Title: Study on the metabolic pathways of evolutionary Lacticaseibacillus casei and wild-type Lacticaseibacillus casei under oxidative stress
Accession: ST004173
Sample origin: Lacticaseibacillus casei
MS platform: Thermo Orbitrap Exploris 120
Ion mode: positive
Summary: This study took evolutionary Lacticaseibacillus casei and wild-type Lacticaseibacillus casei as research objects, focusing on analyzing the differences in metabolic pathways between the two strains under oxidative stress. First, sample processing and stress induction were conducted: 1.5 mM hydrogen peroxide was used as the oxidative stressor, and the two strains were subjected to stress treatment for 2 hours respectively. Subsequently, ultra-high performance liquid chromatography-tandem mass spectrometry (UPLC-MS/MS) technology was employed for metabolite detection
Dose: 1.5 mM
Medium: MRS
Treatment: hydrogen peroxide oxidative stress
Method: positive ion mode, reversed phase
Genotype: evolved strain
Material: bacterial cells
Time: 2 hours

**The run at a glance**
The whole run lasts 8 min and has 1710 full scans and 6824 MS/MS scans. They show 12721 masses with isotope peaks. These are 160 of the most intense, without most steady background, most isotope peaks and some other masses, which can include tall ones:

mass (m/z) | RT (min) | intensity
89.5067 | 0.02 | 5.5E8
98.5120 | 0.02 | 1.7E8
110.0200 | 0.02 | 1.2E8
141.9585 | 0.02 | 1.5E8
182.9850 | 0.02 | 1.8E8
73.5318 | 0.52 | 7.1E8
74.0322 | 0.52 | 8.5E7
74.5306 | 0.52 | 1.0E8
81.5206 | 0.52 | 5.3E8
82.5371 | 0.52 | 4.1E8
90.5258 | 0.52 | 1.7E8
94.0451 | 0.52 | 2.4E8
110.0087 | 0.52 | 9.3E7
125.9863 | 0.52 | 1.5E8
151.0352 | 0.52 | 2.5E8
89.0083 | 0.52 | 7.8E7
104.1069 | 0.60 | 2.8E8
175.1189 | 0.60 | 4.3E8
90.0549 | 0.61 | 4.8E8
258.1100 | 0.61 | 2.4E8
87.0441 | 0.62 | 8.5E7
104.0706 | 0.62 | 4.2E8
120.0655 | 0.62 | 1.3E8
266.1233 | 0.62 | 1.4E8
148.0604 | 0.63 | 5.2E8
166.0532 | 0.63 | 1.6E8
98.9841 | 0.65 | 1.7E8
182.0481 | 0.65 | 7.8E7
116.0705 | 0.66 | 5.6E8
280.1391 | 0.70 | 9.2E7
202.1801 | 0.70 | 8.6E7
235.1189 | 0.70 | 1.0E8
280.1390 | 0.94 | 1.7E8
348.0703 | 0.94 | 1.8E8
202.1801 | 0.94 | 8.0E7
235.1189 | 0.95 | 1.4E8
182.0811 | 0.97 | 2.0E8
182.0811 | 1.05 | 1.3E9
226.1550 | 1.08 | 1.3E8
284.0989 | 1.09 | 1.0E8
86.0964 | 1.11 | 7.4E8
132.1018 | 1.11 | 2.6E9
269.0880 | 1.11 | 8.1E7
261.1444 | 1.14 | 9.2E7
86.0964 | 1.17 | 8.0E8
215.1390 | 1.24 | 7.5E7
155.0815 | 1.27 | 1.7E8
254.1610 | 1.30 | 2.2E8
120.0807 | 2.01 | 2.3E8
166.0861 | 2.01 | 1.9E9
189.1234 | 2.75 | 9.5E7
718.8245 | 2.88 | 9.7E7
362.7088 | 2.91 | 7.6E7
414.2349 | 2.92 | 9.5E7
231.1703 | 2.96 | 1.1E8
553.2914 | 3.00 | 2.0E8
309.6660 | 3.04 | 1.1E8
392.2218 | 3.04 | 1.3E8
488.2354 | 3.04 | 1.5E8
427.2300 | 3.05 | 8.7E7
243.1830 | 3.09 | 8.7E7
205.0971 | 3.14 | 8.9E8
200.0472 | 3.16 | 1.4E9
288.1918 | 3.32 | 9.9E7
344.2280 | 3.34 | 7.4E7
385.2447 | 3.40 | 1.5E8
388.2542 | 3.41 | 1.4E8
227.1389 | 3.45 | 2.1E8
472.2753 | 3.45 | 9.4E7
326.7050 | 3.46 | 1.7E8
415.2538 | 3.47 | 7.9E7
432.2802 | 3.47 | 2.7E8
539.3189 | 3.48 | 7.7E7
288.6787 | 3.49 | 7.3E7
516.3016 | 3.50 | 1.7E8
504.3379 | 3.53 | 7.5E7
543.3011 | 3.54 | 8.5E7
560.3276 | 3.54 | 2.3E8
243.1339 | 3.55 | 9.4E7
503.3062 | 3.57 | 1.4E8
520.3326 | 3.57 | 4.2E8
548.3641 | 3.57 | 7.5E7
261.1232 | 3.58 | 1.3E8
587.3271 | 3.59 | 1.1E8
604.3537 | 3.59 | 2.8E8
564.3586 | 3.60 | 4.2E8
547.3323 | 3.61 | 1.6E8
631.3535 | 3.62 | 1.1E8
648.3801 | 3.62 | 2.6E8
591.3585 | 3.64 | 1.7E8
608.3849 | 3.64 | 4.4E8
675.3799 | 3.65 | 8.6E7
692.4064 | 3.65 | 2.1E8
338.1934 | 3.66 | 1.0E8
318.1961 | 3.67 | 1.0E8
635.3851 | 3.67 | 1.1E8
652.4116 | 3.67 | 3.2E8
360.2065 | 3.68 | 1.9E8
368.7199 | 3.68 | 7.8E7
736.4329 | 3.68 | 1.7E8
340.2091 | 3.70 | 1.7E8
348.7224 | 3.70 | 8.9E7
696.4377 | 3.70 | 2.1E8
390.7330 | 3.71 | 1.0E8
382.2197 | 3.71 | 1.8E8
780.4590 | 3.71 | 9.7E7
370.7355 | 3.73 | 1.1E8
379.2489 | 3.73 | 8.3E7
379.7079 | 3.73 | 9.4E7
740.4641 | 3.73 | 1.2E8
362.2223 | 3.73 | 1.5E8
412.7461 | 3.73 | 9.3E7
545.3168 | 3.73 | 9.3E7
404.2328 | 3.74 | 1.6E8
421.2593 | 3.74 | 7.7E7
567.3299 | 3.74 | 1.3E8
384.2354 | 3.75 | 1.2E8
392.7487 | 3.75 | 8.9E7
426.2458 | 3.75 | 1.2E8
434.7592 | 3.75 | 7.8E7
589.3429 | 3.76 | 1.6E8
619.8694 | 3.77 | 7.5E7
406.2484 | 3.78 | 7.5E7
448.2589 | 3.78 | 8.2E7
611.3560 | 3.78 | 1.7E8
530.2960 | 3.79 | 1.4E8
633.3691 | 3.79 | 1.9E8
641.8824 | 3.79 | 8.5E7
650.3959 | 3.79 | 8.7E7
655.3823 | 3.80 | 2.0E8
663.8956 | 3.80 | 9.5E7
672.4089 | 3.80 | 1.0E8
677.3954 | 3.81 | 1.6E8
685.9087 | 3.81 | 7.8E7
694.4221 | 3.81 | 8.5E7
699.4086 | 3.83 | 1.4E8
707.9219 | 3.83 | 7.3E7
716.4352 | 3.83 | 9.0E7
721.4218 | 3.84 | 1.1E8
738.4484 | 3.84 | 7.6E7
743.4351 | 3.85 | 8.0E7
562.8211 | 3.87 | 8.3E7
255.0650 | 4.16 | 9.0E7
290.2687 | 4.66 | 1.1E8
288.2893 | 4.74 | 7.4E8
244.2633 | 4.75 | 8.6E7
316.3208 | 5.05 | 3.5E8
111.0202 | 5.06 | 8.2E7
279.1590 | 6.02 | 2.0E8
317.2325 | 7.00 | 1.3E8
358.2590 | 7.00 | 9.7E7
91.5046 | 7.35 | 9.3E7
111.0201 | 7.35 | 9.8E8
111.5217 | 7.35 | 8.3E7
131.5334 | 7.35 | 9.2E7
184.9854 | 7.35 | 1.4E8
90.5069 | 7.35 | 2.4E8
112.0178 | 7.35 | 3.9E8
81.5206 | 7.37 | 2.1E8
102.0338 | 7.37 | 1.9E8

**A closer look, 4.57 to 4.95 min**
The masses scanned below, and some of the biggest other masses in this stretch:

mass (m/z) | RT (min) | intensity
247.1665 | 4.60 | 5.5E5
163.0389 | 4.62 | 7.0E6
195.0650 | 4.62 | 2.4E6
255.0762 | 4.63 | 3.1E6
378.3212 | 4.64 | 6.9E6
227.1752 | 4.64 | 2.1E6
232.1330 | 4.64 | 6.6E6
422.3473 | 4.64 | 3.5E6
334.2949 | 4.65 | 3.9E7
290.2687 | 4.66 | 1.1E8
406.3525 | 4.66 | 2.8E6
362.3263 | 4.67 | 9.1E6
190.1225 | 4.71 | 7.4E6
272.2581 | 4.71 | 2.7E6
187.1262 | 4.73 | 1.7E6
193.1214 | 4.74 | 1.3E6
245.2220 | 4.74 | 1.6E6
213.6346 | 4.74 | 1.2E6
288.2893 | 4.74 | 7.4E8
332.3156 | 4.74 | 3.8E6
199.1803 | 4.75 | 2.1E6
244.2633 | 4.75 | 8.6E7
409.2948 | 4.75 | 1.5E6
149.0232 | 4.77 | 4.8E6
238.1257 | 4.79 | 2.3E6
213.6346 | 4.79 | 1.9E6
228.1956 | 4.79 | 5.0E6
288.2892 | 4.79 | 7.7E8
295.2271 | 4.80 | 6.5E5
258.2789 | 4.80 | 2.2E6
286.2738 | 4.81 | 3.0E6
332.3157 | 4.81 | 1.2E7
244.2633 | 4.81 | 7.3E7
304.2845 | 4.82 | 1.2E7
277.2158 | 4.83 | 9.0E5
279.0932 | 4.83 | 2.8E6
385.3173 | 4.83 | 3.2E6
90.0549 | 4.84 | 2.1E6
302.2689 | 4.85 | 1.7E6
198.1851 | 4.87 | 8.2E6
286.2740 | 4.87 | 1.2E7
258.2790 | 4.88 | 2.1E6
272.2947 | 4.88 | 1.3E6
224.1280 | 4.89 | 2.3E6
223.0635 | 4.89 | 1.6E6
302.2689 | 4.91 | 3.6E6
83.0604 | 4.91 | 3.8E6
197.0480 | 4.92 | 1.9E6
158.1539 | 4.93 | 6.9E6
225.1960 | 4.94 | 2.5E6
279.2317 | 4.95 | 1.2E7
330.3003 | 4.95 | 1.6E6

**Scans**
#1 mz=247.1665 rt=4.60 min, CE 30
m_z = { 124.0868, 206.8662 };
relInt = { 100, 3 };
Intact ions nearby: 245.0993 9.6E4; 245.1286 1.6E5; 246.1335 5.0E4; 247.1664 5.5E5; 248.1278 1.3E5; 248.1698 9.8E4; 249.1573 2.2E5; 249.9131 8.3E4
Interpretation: Ion C12H19N6+, likely [2M+H]+ of C6H9N3; structure open. This ion alone may not settle the call. Estimated probability 0.72.

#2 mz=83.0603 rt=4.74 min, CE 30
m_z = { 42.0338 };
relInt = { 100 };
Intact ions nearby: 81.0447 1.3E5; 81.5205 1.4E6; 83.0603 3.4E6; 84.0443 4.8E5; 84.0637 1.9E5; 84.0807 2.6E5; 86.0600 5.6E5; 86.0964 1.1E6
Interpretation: The ion is C4H7N2+. Estimated probability 0.99.

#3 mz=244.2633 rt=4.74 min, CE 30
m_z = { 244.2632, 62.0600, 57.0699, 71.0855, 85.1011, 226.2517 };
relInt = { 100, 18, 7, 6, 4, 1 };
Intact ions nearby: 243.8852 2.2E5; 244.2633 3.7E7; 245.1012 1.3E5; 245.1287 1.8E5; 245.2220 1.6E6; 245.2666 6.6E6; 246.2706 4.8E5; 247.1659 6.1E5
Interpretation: Ion C15H34NO+, likely [M+H]+ of C15H33NO; structure open. Estimated probability 0.99.
Candidates for C15H33NO [M+H]+, with the chance of each:
16% 2-(tridecan-2-ylamino)ethanol, CCCCCCCCCCCC(C)NCCO
84% other

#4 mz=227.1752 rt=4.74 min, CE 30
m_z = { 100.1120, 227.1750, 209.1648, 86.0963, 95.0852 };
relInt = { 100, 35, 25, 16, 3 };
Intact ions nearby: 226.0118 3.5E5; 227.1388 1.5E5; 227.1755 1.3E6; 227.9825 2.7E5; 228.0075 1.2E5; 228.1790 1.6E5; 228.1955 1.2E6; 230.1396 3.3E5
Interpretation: The ion is C12H23N2O2+. Estimated probability 0.99.

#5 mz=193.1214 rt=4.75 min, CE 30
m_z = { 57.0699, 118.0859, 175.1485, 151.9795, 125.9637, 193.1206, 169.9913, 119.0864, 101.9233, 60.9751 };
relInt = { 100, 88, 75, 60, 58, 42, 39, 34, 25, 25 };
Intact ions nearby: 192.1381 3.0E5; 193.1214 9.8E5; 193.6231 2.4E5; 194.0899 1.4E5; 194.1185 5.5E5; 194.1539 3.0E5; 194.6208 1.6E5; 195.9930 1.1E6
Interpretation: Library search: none. No confident formula. By mass alone: 57.0699 C4H9+.

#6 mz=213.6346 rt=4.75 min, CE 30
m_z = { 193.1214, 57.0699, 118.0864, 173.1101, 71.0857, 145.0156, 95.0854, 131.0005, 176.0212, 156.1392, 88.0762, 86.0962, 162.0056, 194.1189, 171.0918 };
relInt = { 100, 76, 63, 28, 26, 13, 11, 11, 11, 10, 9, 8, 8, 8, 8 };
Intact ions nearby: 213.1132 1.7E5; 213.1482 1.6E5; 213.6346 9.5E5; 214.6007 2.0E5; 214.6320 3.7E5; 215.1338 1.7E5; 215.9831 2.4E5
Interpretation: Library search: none. No confident formula.

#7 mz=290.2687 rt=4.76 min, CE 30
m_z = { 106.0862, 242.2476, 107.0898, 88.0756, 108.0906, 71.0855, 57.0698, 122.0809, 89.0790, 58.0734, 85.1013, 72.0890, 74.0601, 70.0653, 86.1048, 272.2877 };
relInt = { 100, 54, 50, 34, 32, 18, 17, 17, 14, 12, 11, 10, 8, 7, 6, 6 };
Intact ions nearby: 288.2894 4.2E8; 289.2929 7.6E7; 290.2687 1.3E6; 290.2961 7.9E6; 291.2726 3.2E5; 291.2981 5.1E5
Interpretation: The ion is C16H36NO3+. Estimated probability 0.96.
Candidates for C16H36NO3 [M]+, with the chance of each:
12% dodecyl-hydroxy-bis(2-hydroxyethyl)azanium, CCCCCCCCCCCC[N+](O)(CCO)CCO
88% other

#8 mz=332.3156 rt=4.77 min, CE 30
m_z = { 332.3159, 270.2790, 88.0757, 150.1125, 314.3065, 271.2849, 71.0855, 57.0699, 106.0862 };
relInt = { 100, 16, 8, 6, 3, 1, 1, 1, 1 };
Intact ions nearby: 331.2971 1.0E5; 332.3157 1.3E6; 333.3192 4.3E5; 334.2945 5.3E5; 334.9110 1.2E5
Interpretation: Ion C19H42NO3+, likely [M+H]+ of C19H41NO3; structure open. Estimated probability 0.83. Class: Organonitrogen compounds.
Candidates, with the chance of each:
19% CCCCCCCCCCCCCN(CCO)CCOCCO as [M+H]+ (in silico)
8% tris(2-hydroxyethyl)-tridecylazanium, CCCCCCCCCCCCC[N+](CCO)(CCO)CCO as [M]+
73% other

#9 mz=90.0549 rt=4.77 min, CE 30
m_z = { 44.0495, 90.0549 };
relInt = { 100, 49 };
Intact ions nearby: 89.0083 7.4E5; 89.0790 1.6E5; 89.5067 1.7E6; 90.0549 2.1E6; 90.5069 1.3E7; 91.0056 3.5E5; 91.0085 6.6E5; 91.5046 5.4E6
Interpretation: Ion C3H8NO2+, likely [M+H]+ of C3H7NO2; structure open. Estimated probability 0.99. Class: Carboxylic acids and derivatives.
Candidates for C3H7NO2 [M+H]+, with the chance of each:
48% Alanine, CC(N)C(=O)O
10% Sarcosine, CNCC(=O)O
5% beta-Alanine, NCCC(=O)O
37% other

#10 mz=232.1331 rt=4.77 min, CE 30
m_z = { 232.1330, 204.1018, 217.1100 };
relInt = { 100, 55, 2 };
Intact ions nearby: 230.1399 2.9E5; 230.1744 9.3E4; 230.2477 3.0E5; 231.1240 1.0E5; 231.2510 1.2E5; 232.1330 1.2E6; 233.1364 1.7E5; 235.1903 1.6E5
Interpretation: The ion is C14H18NO2+. Estimated probability 0.97.

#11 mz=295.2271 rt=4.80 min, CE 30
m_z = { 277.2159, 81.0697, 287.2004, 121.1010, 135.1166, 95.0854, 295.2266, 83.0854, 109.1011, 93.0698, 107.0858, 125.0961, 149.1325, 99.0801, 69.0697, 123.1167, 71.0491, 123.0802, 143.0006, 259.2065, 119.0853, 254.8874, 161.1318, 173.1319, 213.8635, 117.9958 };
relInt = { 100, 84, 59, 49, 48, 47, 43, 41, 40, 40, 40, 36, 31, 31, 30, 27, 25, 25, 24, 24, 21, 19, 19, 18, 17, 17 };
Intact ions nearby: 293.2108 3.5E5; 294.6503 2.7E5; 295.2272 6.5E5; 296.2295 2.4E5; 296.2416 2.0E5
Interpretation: The ion is C18H31O3+. Estimated probability 0.99.

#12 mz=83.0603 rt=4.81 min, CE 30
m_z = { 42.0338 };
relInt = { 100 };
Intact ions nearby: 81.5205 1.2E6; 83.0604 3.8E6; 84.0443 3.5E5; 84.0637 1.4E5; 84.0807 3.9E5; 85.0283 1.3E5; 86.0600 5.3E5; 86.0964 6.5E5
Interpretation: The ion is C4H7N2+. Estimated probability 0.99.

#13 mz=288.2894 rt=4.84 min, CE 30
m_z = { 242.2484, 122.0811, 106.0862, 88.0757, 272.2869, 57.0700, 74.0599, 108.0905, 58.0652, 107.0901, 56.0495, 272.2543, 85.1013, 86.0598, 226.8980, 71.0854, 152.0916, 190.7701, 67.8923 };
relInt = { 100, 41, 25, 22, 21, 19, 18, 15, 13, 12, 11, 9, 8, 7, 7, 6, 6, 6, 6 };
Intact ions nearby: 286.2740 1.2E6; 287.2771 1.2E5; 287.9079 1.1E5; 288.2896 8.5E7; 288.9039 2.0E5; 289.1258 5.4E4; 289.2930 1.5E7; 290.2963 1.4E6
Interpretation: The ion is C17H38NO2+. Estimated probability 1.00.

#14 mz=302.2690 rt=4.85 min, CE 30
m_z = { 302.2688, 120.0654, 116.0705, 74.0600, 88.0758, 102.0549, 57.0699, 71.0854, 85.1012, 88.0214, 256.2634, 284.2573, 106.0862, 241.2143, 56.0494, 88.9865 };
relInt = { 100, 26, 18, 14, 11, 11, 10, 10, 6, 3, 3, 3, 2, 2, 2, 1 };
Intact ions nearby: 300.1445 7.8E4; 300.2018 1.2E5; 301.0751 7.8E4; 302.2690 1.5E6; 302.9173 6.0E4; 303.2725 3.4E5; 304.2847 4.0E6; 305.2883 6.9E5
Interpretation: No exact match. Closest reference: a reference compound, CCCCCCCC(C)NC(C(=O)O)C(C)O ([M+H]+ 246.2064), shifted by +56.0626 (+C4H8). 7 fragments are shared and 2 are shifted. Formula C17H35NO3, [M+H]+. The formula is firmer than the structure.

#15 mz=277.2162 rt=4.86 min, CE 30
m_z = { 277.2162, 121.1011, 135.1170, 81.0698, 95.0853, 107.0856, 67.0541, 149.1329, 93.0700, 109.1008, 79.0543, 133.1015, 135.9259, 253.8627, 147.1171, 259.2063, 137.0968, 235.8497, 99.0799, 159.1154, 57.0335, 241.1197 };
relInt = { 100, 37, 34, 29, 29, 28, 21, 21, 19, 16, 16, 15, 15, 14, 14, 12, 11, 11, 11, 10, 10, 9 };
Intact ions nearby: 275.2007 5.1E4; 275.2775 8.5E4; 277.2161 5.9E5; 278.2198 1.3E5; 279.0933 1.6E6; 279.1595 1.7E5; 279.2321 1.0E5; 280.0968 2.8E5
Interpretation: The ion is C18H29O2+. Estimated probability 1.00. Class: Fatty Acyls.

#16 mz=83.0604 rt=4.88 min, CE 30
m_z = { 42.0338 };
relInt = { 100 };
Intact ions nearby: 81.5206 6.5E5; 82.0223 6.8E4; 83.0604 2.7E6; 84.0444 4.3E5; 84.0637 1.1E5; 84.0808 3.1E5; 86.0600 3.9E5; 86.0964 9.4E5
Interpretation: The ion is C4H7N2+. May be an in-source fragment. Estimated probability 0.99.

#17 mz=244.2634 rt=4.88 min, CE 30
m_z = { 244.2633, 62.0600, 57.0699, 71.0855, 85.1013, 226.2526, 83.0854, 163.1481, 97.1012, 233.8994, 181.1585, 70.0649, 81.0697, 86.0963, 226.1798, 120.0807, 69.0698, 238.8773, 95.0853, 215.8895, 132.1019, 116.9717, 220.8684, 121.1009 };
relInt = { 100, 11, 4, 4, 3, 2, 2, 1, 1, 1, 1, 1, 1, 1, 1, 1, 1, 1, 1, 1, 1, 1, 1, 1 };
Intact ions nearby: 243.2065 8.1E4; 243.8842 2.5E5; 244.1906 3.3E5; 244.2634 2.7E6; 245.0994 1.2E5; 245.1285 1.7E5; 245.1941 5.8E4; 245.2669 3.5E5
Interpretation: Ion C15H34NO+, likely [M+H]+ of C15H33NO; structure open. Estimated probability 0.96.
Candidates for C15H33NO [M+H]+, with the chance of each:
15% 2-(tridecan-2-ylamino)ethanol, CCCCCCCCCCCC(C)NCCO
85% other

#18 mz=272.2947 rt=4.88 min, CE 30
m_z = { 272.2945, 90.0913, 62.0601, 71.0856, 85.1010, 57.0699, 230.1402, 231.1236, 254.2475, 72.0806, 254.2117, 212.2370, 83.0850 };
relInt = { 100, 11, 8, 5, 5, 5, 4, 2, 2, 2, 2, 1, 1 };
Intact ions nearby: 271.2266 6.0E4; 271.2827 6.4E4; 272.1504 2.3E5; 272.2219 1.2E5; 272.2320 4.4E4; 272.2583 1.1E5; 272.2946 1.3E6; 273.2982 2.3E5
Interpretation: The ion is C17H38NO+. Estimated probability 1.00.

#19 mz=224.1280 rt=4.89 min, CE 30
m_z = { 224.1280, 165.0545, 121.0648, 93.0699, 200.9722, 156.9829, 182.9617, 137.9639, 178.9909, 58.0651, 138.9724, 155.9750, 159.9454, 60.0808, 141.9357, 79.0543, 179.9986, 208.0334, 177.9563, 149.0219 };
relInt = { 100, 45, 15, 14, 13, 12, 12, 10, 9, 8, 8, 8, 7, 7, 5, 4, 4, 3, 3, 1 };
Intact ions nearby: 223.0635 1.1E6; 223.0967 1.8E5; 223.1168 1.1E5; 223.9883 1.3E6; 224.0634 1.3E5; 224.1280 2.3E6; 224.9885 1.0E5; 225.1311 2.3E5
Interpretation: The ion is C12H18NO3+. Estimated probability 1.00.

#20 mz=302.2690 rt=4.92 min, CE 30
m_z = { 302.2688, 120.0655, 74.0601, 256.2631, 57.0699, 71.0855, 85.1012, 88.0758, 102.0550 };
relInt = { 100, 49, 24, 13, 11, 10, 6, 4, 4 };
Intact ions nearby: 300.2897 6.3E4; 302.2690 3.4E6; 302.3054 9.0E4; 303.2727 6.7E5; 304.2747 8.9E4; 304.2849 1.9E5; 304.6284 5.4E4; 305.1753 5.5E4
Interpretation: Level 3: related to the [M+H]+ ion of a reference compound, CCCCCCCCC(C)NC(C(=O)O)C(C)O, with +C3H6 (+42.0470 Da). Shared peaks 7, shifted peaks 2. Formula C17H35NO3, [M+H]+. The link is tentative.

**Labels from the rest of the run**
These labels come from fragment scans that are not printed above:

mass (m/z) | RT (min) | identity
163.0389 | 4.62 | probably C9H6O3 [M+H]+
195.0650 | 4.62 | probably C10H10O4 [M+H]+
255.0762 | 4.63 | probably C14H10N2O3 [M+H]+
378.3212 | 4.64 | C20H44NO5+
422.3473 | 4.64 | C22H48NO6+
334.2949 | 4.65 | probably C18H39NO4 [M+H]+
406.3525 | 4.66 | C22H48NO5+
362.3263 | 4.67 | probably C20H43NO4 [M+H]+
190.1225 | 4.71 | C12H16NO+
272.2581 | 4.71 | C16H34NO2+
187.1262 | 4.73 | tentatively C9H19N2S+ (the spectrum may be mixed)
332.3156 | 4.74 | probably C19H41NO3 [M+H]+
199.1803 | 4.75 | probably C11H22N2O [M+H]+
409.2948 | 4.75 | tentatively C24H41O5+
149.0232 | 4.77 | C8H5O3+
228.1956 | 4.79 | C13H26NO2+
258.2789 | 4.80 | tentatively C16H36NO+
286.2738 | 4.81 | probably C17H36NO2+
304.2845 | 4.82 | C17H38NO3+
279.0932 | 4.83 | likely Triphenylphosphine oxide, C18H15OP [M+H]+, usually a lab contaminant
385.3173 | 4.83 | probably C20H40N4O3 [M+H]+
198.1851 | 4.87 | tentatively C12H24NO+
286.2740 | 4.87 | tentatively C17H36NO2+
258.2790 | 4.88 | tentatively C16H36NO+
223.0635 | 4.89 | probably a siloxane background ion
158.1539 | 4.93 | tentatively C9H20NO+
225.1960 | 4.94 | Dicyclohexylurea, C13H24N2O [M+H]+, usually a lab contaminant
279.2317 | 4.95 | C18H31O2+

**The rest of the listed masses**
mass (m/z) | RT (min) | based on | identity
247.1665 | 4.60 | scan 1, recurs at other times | probably C6H9N3 [2M+H]+ (perhaps background, or a peak's tail)
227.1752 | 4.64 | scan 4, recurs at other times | C12H23N2O2+ (perhaps background, or a peak's tail)
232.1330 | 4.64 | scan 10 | C14H18NO2+
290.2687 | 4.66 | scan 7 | C16H36NO3+
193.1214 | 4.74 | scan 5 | no label
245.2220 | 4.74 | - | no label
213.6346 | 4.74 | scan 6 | no label
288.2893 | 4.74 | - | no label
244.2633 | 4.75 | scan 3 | probably C15H33NO [M+H]+
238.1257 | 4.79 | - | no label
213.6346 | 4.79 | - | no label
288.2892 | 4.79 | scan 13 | C17H38NO2+
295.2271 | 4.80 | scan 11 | C18H31O3+
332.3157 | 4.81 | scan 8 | probably C19H41NO3 [M+H]+
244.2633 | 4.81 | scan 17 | probably C15H33NO [M+H]+
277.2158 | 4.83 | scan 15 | C18H29O2+
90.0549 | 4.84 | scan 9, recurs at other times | probably C3H7NO2 [M+H]+ (perhaps background, or a peak's tail)
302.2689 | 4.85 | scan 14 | probably C17H35NO3 [M+H]+
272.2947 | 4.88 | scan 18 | C17H38NO+
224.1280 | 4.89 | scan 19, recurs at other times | C12H18NO3+ (perhaps background, or a peak's tail)
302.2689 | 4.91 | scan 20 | probably C17H35NO3 [M+H]+
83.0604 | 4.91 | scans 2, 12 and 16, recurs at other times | C4H7N2+ (perhaps background, or a peak's tail)
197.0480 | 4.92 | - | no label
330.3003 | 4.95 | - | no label